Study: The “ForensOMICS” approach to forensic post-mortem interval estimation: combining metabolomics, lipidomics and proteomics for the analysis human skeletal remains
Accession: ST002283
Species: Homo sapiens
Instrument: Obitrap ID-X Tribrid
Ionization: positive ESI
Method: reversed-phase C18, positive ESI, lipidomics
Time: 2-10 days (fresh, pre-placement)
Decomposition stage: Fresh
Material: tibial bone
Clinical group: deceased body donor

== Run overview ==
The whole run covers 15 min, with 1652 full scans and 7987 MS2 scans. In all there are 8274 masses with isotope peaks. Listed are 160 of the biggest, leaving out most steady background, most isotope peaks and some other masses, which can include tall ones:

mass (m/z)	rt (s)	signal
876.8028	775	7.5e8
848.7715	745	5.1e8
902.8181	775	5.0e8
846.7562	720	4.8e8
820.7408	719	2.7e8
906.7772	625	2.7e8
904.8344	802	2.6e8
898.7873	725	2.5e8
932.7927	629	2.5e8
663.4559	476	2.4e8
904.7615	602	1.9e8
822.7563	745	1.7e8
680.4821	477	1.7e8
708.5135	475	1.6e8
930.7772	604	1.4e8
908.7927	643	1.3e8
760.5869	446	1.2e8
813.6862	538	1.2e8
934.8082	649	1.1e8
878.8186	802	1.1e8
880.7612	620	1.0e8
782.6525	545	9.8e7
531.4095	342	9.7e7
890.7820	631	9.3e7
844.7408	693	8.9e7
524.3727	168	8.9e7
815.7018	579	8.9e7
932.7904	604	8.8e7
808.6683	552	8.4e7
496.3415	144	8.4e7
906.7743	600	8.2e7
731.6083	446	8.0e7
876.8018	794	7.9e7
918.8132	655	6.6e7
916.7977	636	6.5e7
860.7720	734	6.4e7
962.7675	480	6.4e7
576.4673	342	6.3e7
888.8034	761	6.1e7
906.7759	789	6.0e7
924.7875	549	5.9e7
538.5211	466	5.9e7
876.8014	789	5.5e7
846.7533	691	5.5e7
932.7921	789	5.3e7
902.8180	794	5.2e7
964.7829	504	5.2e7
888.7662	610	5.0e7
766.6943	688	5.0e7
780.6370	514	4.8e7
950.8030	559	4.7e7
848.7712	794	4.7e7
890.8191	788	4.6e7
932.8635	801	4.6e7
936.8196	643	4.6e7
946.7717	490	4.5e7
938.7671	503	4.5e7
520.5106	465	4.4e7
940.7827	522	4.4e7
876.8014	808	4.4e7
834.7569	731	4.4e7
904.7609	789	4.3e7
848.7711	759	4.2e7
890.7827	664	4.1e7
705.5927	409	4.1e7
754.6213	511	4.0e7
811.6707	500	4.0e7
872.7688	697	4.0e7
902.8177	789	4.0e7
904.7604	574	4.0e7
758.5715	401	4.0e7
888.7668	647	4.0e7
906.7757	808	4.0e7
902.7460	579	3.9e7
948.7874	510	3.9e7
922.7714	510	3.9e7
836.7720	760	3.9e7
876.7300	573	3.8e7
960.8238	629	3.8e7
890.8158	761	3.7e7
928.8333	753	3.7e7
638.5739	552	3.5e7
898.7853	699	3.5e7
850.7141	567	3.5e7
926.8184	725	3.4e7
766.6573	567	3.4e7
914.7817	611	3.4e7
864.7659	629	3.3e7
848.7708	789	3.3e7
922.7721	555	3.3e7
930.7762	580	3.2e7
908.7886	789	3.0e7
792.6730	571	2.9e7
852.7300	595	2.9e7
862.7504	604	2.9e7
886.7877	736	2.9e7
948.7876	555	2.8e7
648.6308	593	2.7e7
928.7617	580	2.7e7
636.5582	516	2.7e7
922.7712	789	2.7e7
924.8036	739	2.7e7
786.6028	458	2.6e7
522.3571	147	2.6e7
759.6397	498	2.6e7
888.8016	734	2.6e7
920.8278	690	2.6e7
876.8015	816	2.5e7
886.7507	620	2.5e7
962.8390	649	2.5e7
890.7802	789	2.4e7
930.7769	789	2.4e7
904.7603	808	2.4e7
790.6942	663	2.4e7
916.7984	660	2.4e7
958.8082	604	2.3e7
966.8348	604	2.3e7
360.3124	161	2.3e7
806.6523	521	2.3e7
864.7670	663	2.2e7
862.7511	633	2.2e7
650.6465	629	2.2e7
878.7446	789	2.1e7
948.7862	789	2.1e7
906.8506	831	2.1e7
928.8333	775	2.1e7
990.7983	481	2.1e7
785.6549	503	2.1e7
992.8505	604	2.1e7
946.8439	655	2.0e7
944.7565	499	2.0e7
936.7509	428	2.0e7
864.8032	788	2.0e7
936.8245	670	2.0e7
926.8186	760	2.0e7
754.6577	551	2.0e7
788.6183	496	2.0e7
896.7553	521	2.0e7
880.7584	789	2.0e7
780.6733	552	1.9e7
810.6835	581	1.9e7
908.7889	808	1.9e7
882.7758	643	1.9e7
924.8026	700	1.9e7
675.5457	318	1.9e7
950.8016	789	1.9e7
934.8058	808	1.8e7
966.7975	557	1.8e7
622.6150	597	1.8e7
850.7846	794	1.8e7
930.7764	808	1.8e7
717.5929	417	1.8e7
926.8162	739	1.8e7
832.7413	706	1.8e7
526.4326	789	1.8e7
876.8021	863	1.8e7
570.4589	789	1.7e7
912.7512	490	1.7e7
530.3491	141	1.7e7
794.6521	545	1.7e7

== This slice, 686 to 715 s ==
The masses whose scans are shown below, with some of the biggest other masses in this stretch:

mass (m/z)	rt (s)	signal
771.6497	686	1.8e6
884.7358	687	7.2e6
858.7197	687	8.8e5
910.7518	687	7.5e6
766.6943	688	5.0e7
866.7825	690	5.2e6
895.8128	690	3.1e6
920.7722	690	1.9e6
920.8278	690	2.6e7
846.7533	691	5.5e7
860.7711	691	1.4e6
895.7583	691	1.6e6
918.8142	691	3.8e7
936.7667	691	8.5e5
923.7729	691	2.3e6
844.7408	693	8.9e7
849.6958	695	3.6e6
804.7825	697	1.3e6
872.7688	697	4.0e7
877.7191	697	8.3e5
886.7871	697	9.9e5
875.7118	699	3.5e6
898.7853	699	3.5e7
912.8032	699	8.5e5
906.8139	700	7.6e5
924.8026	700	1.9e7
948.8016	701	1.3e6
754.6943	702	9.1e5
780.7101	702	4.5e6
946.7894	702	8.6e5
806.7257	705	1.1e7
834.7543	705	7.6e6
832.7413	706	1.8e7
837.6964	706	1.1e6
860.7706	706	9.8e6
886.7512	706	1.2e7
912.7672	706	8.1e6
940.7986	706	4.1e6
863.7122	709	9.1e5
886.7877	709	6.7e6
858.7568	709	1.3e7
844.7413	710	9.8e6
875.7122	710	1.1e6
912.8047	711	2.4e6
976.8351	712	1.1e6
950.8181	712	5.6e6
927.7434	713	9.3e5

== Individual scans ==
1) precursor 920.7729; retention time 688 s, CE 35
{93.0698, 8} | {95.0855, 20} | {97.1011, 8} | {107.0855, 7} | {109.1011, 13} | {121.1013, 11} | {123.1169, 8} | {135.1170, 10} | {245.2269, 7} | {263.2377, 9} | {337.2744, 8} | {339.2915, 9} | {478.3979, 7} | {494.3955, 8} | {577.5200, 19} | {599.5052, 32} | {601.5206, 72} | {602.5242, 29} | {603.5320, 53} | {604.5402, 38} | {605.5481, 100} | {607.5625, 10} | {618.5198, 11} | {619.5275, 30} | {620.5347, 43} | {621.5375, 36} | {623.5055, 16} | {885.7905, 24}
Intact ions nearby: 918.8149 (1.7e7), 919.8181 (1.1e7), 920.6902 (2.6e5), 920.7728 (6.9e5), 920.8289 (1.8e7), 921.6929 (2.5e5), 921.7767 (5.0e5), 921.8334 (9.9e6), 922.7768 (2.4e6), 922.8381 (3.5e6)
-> Tentative composition C59H102NO6+.
Peaks: m/z 623.5055 C41H67O4+; m/z 619.5275 C39H71O5+; m/z 618.5198 C39H70O5+•; m/z 605.5481 C39H73O4+; m/z 601.5206 C39H69O4+; m/z 599.5052 C39H67O4+; m/z 577.5200 C37H69O4+; m/z 337.2744 C21H37O3+; m/z 263.2377 C18H31O+; m/z 245.2269 C18H29+; m/z 123.1169 C9H15+; m/z 109.1011 C8H13+; m/z 107.0855 C8H11+; m/z 97.1011 C7H13+; m/z 95.0855 C7H11+; m/z 93.0698 C7H9+

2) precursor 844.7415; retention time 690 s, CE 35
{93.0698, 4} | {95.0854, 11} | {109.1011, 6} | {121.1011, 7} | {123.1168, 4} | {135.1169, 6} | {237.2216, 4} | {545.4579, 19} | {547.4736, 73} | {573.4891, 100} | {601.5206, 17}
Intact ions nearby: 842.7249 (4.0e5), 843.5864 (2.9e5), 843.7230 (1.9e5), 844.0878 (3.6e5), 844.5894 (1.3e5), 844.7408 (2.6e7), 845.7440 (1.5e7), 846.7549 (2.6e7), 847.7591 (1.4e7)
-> [M+NH4]+ of TG 50:4, C53H94O6 (rule-based lipid annotation).
Peaks: m/z 601.5206 C39H69O4+; m/z 573.4891 C37H65O4+; m/z 547.4736 C35H63O4+; m/z 545.4579 C35H61O4+; m/z 237.2216 C16H29O+; m/z 123.1168 C9H15+; m/z 109.1011 C8H13+; m/z 95.0854 C7H11+; m/z 93.0698 C7H9+

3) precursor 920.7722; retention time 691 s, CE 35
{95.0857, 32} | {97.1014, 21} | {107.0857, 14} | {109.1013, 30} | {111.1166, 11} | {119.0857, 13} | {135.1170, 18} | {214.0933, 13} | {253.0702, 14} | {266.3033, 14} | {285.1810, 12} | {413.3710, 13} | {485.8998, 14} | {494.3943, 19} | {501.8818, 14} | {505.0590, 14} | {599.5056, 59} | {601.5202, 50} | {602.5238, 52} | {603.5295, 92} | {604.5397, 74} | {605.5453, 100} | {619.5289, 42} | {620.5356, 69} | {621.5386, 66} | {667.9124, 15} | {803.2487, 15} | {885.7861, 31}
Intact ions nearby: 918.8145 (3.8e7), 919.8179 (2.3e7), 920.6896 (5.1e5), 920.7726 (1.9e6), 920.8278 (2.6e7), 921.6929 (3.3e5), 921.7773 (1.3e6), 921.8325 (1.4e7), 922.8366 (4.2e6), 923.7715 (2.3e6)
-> Tentative composition C59H102NO6+. The spectrum may be mixed.

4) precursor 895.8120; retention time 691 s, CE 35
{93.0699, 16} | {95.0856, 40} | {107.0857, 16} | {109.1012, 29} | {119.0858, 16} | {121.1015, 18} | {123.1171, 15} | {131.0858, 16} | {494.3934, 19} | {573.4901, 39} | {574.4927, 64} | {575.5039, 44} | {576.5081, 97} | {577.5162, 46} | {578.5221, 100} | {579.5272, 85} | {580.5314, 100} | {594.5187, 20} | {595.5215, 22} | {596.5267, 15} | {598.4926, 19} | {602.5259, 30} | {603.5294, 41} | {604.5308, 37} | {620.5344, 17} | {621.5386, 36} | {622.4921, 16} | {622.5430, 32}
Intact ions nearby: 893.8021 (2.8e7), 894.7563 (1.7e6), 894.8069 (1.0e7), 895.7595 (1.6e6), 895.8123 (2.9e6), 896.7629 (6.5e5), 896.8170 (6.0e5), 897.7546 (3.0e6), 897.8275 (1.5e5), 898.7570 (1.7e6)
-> Fragments with one fitting formula: 131.0858 C10H11+, 123.1171 C9H15+, 119.0858 C9H11+, 109.1012 C8H13+, 107.0857 C8H11+, 95.0856 C7H11+, 93.0699 C7H9+.

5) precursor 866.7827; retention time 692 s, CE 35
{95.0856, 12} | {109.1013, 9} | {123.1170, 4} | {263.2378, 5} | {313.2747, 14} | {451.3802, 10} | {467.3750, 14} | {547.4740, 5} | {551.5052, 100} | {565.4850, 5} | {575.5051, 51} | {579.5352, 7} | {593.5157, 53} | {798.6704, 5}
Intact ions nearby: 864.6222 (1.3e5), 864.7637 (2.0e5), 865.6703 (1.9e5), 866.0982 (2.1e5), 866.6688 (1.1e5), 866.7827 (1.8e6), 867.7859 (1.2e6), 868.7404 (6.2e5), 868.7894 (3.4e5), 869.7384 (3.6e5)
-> Tentative composition C53H104NO7+.
Peaks: m/z 593.5157 C37H69O5+; m/z 579.5352 C37H71O4+; m/z 565.4850 C35H65O5+; m/z 551.5052 C35H67O4+; m/z 467.3750 C28H51O5+; m/z 451.3802 C28H51O4+; m/z 313.2747 C19H37O3+; m/z 263.2378 C18H31O+; m/z 123.1170 C9H15+; m/z 109.1013 C8H13+; m/z 95.0856 C7H11+

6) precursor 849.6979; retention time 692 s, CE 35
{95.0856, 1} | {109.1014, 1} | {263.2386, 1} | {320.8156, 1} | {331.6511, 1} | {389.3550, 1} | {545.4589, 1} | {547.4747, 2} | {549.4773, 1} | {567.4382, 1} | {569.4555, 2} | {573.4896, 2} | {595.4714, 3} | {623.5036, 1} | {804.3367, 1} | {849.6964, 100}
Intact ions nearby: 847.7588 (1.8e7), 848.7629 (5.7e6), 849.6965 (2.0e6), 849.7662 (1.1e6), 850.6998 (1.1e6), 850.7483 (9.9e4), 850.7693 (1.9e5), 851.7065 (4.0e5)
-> Comes out with scan 2, and together they fit one molecule, C53H94O6, as [M+NH4]+ there and [M+Na]+ here. So this ion is probably C53H94NaO6+.
Peaks: m/z 849.6964 C53H94NaO6+ precursor; m/z 573.4896 C37H65O4+; m/z 567.4382 C35H60NaO4+; m/z 547.4747 C35H63O4+; m/z 545.4589 C35H61O4+; m/z 109.1014 C8H13+; m/z 95.0856 C7H11+

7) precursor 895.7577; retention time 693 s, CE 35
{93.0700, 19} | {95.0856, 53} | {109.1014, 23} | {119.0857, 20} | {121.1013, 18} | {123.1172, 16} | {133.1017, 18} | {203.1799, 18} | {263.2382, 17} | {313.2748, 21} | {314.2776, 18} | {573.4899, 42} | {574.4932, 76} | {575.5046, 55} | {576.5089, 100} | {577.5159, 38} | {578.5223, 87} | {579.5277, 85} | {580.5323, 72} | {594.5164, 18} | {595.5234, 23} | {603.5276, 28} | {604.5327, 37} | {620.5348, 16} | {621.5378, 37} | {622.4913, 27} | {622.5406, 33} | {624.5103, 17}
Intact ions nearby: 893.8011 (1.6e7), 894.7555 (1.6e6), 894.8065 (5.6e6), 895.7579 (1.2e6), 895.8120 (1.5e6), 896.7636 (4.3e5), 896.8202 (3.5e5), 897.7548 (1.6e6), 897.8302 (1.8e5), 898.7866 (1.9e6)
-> Composition C57H100NO6+; not identified further. Likely class: Glycerolipids. The selected precursor is its M+1 isotope peak. The spectrum may be mixed.

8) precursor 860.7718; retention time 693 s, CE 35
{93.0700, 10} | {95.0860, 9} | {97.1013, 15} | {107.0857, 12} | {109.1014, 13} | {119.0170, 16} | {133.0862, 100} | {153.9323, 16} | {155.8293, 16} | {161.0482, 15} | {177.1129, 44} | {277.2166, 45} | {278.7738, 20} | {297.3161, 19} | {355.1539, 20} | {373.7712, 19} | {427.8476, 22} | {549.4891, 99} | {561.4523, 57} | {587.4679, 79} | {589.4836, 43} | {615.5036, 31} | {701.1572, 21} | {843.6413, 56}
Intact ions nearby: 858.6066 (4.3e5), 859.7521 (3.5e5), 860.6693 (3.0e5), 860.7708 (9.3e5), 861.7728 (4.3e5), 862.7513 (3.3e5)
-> Tentative composition C54H102NO6+.
Peaks: m/z 589.4836 C37H65O5+; m/z 561.4523 C35H61O5+; m/z 549.4891 C35H65O4+; m/z 297.3161 C20H41O+; m/z 277.2166 C18H29O2+; m/z 161.0482 C9H7NO2+•; m/z 109.1014 C8H13+; m/z 107.0857 C8H11+; m/z 97.1013 C7H13+; m/z 95.0860 C7H11+; m/z 93.0700 C7H9+

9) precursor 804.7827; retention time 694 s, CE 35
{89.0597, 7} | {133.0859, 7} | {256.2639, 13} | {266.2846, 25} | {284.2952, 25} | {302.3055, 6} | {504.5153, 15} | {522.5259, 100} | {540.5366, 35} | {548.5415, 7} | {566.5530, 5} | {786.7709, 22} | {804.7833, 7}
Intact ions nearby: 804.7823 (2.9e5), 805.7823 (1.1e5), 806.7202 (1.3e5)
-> Likely formula C52H101NO4 ([M+H]+, ion C52H102NO4+). Likely class: Sphingolipids.
Peaks: m/z 804.7833 C52H102NO4+ precursor; m/z 786.7709 C52H100NO3+ (loss of H2O); m/z 566.5530 C36H72NO3+; m/z 548.5415 C36H70NO2+; m/z 540.5366 C34H70NO3+; m/z 522.5259 C34H68NO2+; m/z 504.5153 C34H66NO+; m/z 302.3055 C18H40NO2+; m/z 284.2952 C18H38NO+; m/z 266.2846 C18H36N+; m/z 256.2639 C16H34NO+

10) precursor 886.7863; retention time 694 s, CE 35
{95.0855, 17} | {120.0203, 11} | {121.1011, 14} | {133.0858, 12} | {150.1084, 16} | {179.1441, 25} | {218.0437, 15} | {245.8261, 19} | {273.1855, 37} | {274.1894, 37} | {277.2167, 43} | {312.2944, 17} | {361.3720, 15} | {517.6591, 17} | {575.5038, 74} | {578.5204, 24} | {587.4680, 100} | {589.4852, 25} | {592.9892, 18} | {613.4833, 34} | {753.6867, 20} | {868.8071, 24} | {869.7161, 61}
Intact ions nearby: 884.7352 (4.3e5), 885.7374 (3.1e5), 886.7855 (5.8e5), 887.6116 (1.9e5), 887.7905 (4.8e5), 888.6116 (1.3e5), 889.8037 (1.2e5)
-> Tentative composition C56H104NO6+.
Peaks: m/z 589.4852 C37H65O5+; m/z 587.4680 C37H63O5+; m/z 575.5038 C37H67O4+; m/z 277.2167 C18H29O2+; m/z 273.1855 C18H25O2+; m/z 179.1441 C12H19O+; m/z 120.0203 C7H4O2+•; m/z 95.0855 C7H11+

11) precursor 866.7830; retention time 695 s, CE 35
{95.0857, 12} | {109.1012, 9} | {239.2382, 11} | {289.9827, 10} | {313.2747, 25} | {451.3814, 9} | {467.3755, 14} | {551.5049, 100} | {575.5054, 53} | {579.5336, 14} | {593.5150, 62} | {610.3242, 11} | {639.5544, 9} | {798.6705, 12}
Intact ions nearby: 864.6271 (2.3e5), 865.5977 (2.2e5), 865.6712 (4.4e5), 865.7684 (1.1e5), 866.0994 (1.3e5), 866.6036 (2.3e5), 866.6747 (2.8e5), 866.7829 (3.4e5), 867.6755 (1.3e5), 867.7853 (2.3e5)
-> Tentative composition C53H104NO7+.
Peaks: m/z 639.5544 C39H75O6+; m/z 593.5150 C37H69O5+; m/z 579.5336 C37H71O4+; m/z 551.5049 C35H67O4+; m/z 313.2747 C19H37O3+; m/z 239.2382 C16H31O+; m/z 109.1012 C8H13+; m/z 95.0857 C7H11+

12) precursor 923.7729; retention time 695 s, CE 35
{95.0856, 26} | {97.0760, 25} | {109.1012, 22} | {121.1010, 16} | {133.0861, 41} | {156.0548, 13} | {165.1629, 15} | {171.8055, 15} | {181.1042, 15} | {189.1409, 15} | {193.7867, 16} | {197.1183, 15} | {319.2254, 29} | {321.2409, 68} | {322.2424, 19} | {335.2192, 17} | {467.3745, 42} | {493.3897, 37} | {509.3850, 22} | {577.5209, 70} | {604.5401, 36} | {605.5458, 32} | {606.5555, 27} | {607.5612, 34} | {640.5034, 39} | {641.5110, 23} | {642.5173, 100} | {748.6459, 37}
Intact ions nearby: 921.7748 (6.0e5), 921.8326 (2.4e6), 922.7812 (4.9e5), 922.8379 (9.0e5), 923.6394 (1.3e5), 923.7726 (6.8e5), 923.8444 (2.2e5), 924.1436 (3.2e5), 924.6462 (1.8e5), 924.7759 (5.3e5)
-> Tentative composition C57H104NaO7+.
Peaks: m/z 642.5173 C39H71NaO5+•; m/z 641.5110 C39H70NaO5+; m/z 640.5034 C39H69NaO5+•; m/z 605.5458 C37H74NaO4+; m/z 577.5209 C37H69O4+; m/z 509.3850 C30H53O6+; m/z 493.3897 C30H53O5+; m/z 467.3745 C28H51O5+; m/z 335.2192 C18H32NaO4+; m/z 321.2409 C18H34NaO3+; m/z 319.2254 C18H32NaO3+; m/z 197.1183 C11H17O3+; m/z 165.1629 C12H21+; m/z 156.0548 C9H9NaO+•; m/z 109.1012 C8H13+; m/z 95.0856 C7H11+

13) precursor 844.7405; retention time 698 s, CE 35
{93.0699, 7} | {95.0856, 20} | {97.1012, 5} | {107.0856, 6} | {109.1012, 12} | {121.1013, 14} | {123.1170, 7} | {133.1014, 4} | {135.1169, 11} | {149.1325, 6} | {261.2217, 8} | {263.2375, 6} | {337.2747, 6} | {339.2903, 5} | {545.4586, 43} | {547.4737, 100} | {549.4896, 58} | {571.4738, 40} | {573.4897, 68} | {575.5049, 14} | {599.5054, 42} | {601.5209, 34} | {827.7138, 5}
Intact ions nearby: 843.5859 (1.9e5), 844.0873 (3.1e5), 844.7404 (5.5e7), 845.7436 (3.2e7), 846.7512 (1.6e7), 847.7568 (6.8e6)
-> Level 3: TG 50:4 | C53H94O6 | [M+NH4]+.
Peaks: m/z 827.7138 C53H95O6+ (loss of NH3); m/z 601.5209 C39H69O4+; m/z 599.5054 C39H67O4+; m/z 575.5049 C37H67O4+; m/z 573.4897 C37H65O4+; m/z 571.4738 C37H63O4+; m/z 549.4896 C35H65O4+; m/z 547.4737 C35H63O4+; m/z 545.4586 C35H61O4+; m/z 339.2903 C21H39O3+; m/z 337.2747 C21H37O3+; m/z 263.2375 C18H31O+; m/z 261.2217 C18H29O+; m/z 149.1325 C11H17+; m/z 133.1014 C10H13+; m/z 123.1170 C9H15+; m/z 109.1012 C8H13+; m/z 107.0856 C8H11+; m/z 97.1012 C7H13+; m/z 95.0856 C7H11+; m/z 93.0699 C7H9+

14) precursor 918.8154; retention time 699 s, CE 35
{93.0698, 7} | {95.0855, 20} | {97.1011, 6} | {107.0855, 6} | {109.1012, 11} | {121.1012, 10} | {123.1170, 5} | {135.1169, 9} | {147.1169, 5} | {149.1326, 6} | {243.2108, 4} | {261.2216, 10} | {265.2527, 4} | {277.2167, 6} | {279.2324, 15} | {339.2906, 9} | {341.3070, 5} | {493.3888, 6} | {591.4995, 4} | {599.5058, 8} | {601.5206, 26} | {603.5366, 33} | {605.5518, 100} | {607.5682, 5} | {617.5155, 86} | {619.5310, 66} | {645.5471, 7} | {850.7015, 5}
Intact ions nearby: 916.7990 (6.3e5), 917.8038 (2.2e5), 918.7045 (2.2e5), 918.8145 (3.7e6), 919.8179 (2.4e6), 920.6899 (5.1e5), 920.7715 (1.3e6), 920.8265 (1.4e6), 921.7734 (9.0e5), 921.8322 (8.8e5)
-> Likely formula C57H104O7 ([M+NH4]+, ion C57H108NO7+). Likely class: Glycerolipids.
Peaks: m/z 645.5471 C41H73O5+; m/z 619.5310 C39H71O5+; m/z 617.5155 C39H69O5+; m/z 607.5682 C39H75O4+; m/z 605.5518 C39H73O4+; m/z 603.5366 C39H71O4+; m/z 601.5206 C39H69O4+; m/z 591.4995 C37H67O5+; m/z 493.3888 C30H53O5+; m/z 339.2906 C21H39O3+; m/z 279.2324 C18H31O2+; m/z 277.2167 C18H29O2+; m/z 265.2527 C18H33O+; m/z 261.2216 C18H29O+; m/z 243.2108 C18H27+; m/z 149.1326 C11H17+; m/z 147.1169 C11H15+; m/z 123.1170 C9H15+; m/z 109.1012 C8H13+; m/z 107.0855 C8H11+; m/z 97.1011 C7H13+; m/z 95.0855 C7H11+; m/z 93.0698 C7H9+

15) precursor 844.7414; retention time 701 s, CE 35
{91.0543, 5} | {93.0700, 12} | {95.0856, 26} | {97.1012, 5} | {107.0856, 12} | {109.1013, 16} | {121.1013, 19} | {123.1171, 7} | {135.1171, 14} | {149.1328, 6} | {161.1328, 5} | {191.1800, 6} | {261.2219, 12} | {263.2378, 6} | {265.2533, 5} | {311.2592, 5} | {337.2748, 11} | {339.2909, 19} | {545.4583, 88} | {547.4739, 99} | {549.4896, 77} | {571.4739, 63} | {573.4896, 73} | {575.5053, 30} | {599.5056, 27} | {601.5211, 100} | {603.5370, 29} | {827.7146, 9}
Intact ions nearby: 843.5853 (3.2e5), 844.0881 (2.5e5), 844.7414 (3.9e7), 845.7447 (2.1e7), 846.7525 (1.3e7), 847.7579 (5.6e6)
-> [M+NH4]+ of TG 50:4, C53H94O6 (rule-based lipid annotation).
Peaks: m/z 827.7146 C53H95O6+ (loss of NH3); m/z 603.5370 C39H71O4+; m/z 601.5211 C39H69O4+; m/z 599.5056 C39H67O4+; m/z 575.5053 C37H67O4+; m/z 573.4896 C37H65O4+; m/z 571.4739 C37H63O4+; m/z 549.4896 C35H65O4+; m/z 547.4739 C35H63O4+; m/z 545.4583 C35H61O4+; m/z 339.2909 C21H39O3+; m/z 337.2748 C21H37O3+; m/z 311.2592 C19H35O3+; m/z 265.2533 C18H33O+; m/z 263.2378 C18H31O+; m/z 261.2219 C18H29O+; m/z 191.1800 C14H23+; m/z 161.1328 C12H17+; m/z 149.1328 C11H17+; m/z 123.1171 C9H15+; m/z 109.1013 C8H13+; m/z 107.0856 C8H11+; m/z 97.1012 C7H13+; m/z 95.0856 C7H11+; m/z 93.0700 C7H9+; m/z 91.0543 C7H7+

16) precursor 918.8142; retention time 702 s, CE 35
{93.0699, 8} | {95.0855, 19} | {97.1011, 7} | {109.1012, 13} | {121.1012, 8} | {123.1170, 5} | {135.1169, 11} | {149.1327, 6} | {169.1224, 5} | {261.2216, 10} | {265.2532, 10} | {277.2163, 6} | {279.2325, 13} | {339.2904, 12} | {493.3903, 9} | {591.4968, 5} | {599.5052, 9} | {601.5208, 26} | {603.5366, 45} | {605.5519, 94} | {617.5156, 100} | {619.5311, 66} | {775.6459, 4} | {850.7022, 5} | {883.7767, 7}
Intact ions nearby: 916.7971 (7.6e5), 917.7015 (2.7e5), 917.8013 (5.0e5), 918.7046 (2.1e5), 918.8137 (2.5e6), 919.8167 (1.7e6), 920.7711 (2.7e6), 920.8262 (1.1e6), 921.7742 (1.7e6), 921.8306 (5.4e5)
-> Likely formula C57H104O7 ([M+NH4]+, ion C57H108NO7+). Likely class: Glycerolipids.
Peaks: m/z 883.7767 C57H103O6+ (loss of H2O + NH3); m/z 775.6459 C48H87O7+; m/z 619.5311 C39H71O5+; m/z 617.5156 C39H69O5+; m/z 605.5519 C39H73O4+; m/z 603.5366 C39H71O4+; m/z 601.5208 C39H69O4+; m/z 591.4968 C37H67O5+; m/z 493.3903 C30H53O5+; m/z 339.2904 C21H39O3+; m/z 279.2325 C18H31O2+; m/z 277.2163 C18H29O2+; m/z 265.2532 C18H33O+; m/z 261.2216 C18H29O+; m/z 169.1224 C10H17O2+; m/z 149.1327 C11H17+; m/z 123.1170 C9H15+; m/z 109.1012 C8H13+; m/z 97.1011 C7H13+; m/z 95.0855 C7H11+; m/z 93.0699 C7H9+

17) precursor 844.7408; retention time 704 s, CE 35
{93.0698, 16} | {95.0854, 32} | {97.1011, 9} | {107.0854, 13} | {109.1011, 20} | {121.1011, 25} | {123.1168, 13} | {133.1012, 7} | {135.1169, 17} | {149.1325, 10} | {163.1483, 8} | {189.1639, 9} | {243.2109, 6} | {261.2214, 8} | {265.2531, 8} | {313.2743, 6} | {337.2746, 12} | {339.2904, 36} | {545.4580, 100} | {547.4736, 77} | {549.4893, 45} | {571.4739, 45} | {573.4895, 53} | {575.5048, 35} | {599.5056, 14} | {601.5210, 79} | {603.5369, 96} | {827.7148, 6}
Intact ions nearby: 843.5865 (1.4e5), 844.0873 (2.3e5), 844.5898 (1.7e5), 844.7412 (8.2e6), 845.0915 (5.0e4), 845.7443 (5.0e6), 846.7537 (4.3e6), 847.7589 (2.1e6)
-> [M+NH4]+ of TG 50:4, C53H94O6 (rule-based lipid annotation). Sum composition; the individual chains are not resolved.
Peaks: m/z 827.7148 C53H95O6+ (loss of NH3); m/z 603.5369 C39H71O4+; m/z 601.5210 C39H69O4+; m/z 599.5056 C39H67O4+; m/z 575.5048 C37H67O4+; m/z 573.4895 C37H65O4+; m/z 571.4739 C37H63O4+; m/z 549.4893 C35H65O4+; m/z 547.4736 C35H63O4+; m/z 545.4580 C35H61O4+; m/z 339.2904 C21H39O3+; m/z 337.2746 C21H37O3+; m/z 313.2743 C19H37O3+; m/z 265.2531 C18H33O+; m/z 261.2214 C18H29O+; m/z 243.2109 C18H27+; m/z 189.1639 C14H21+; m/z 163.1483 C12H19+; m/z 149.1325 C11H17+; m/z 133.1012 C10H13+; m/z 123.1168 C9H15+; m/z 109.1011 C8H13+; m/z 107.0854 C8H11+; m/z 97.1011 C7H13+; m/z 95.0854 C7H11+; m/z 93.0698 C7H9+

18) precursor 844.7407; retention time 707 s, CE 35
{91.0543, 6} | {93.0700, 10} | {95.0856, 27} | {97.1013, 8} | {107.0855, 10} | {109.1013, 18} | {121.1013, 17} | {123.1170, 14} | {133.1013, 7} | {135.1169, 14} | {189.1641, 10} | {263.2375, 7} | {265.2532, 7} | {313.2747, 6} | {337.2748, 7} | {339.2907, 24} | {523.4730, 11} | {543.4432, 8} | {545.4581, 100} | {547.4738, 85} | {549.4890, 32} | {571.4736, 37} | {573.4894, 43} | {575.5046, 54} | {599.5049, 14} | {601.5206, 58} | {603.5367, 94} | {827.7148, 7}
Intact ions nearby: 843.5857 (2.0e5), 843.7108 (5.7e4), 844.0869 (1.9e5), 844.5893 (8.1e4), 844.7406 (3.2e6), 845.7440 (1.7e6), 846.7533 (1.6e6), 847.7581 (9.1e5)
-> triacylglycerol; TG 50:4; C53H94O6; [M+NH4]+.
Peaks: m/z 827.7148 C53H95O6+ (loss of NH3); m/z 603.5367 C39H71O4+; m/z 601.5206 C39H69O4+; m/z 599.5049 C39H67O4+; m/z 575.5046 C37H67O4+; m/z 573.4894 C37H65O4+; m/z 571.4736 C37H63O4+; m/z 549.4890 C35H65O4+; m/z 547.4738 C35H63O4+; m/z 545.4581 C35H61O4+; m/z 543.4432 C35H59O4+; m/z 523.4730 C33H63O4+; m/z 339.2907 C21H39O3+; m/z 337.2748 C21H37O3+; m/z 313.2747 C19H37O3+; m/z 265.2532 C18H33O+; m/z 263.2375 C18H31O+; m/z 189.1641 C14H21+; m/z 133.1013 C10H13+; m/z 123.1170 C9H15+; m/z 109.1013 C8H13+; m/z 107.0855 C8H11+; m/z 97.1013 C7H13+; m/z 95.0856 C7H11+; m/z 93.0700 C7H9+; m/z 91.0543 C7H7+

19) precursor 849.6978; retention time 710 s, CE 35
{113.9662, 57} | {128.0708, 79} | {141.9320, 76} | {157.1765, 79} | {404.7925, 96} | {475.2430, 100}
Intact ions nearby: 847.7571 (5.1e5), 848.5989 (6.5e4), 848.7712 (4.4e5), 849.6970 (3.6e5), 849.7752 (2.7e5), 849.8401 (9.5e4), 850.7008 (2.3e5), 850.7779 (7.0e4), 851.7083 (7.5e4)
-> This mass peaks at the same time as that of scan 2, and the two masses fit one molecule, C53H94O6, as [M+NH4]+ there and [M+Na]+ here. Without that clue: Tentative composition C55H93O6+. This scan alone may not settle the call. Much of the strong signal is not assigned to this ion. The spectrum may be mixed.

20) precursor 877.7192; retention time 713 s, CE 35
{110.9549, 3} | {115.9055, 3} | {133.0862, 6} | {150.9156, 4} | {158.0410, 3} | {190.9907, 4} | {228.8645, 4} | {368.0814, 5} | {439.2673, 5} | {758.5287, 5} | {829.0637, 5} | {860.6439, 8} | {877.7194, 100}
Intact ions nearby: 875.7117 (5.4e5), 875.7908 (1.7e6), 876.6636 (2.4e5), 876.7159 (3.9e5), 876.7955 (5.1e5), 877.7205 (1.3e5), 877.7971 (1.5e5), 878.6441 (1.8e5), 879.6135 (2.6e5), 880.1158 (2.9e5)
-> Tentative composition C55H96NaO6+. The selected precursor is its M+2 isotope peak. The spectrum may be mixed.

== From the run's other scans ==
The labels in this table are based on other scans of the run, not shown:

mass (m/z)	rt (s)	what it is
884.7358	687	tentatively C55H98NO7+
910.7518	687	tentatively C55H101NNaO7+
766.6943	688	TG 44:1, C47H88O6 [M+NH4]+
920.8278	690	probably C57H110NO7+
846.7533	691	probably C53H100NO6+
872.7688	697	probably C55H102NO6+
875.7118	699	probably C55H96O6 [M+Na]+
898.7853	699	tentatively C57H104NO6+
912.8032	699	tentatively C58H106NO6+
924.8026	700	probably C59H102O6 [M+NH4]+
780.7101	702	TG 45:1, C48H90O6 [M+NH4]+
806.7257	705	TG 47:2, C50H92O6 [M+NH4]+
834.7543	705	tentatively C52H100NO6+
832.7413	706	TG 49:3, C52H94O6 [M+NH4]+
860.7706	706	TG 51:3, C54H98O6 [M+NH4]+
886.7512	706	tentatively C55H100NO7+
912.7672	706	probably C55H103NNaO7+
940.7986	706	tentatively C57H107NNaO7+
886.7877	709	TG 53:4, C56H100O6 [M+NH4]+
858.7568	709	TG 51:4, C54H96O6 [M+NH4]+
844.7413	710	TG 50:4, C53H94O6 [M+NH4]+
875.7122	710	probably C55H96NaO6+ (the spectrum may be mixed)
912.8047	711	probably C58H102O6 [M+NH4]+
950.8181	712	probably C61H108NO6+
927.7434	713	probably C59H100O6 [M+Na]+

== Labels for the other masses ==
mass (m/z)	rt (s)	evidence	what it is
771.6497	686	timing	probably [M+Na]+ of the molecule that gives 766.6943 (TG 44:1)
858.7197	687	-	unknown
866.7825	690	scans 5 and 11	tentatively C53H104NO7+
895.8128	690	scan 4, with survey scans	probably an isotope peak of 892.7985
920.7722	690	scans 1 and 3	tentatively C59H102NO6+
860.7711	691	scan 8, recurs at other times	tentatively C54H102NO6+ (perhaps background, or a peak's tail)
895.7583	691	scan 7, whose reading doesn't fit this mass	unknown
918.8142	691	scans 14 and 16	probably C57H104O7 [M+NH4]+
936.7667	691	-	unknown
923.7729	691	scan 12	tentatively C57H104NaO7+
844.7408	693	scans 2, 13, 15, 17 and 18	TG 50:4, C53H94O6 [M+NH4]+
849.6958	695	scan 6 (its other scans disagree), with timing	probably [M+Na]+ of the molecule that gives 844.7408 (TG 50:4)
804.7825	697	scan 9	probably C52H101NO4 [M+H]+
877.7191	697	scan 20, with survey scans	probably an isotope peak of 875.7118
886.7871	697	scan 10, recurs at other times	tentatively C56H104NO6+ (perhaps background, or a peak's tail)
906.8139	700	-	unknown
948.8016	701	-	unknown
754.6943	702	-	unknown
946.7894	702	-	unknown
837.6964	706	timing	probably [M+Na]+ of the molecule that gives 832.7413 (TG 49:3)
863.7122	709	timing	probably [M+Na]+ of the molecule that gives 858.7568 (TG 51:4)
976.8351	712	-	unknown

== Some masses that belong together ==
- At 688 s, 2 masses probably come from one molecule, TG 44:1 (C47H88O6): 766.6943 [M+NH4]+ and 771.6497 [M+Na]+.
- At 693 s, 2 masses probably come from one molecule, TG 50:4 (C53H94O6): 844.7408 [M+NH4]+ and 849.6958 [M+Na]+.
- At 706 s, 2 masses probably come from one molecule, TG 49:3 (C52H94O6): 832.7413 [M+NH4]+ and 837.6964 [M+Na]+.
- At 709 s, 2 masses probably come from one molecule, TG 51:4 (C54H96O6): 858.7568 [M+NH4]+ and 863.7122 [M+Na]+.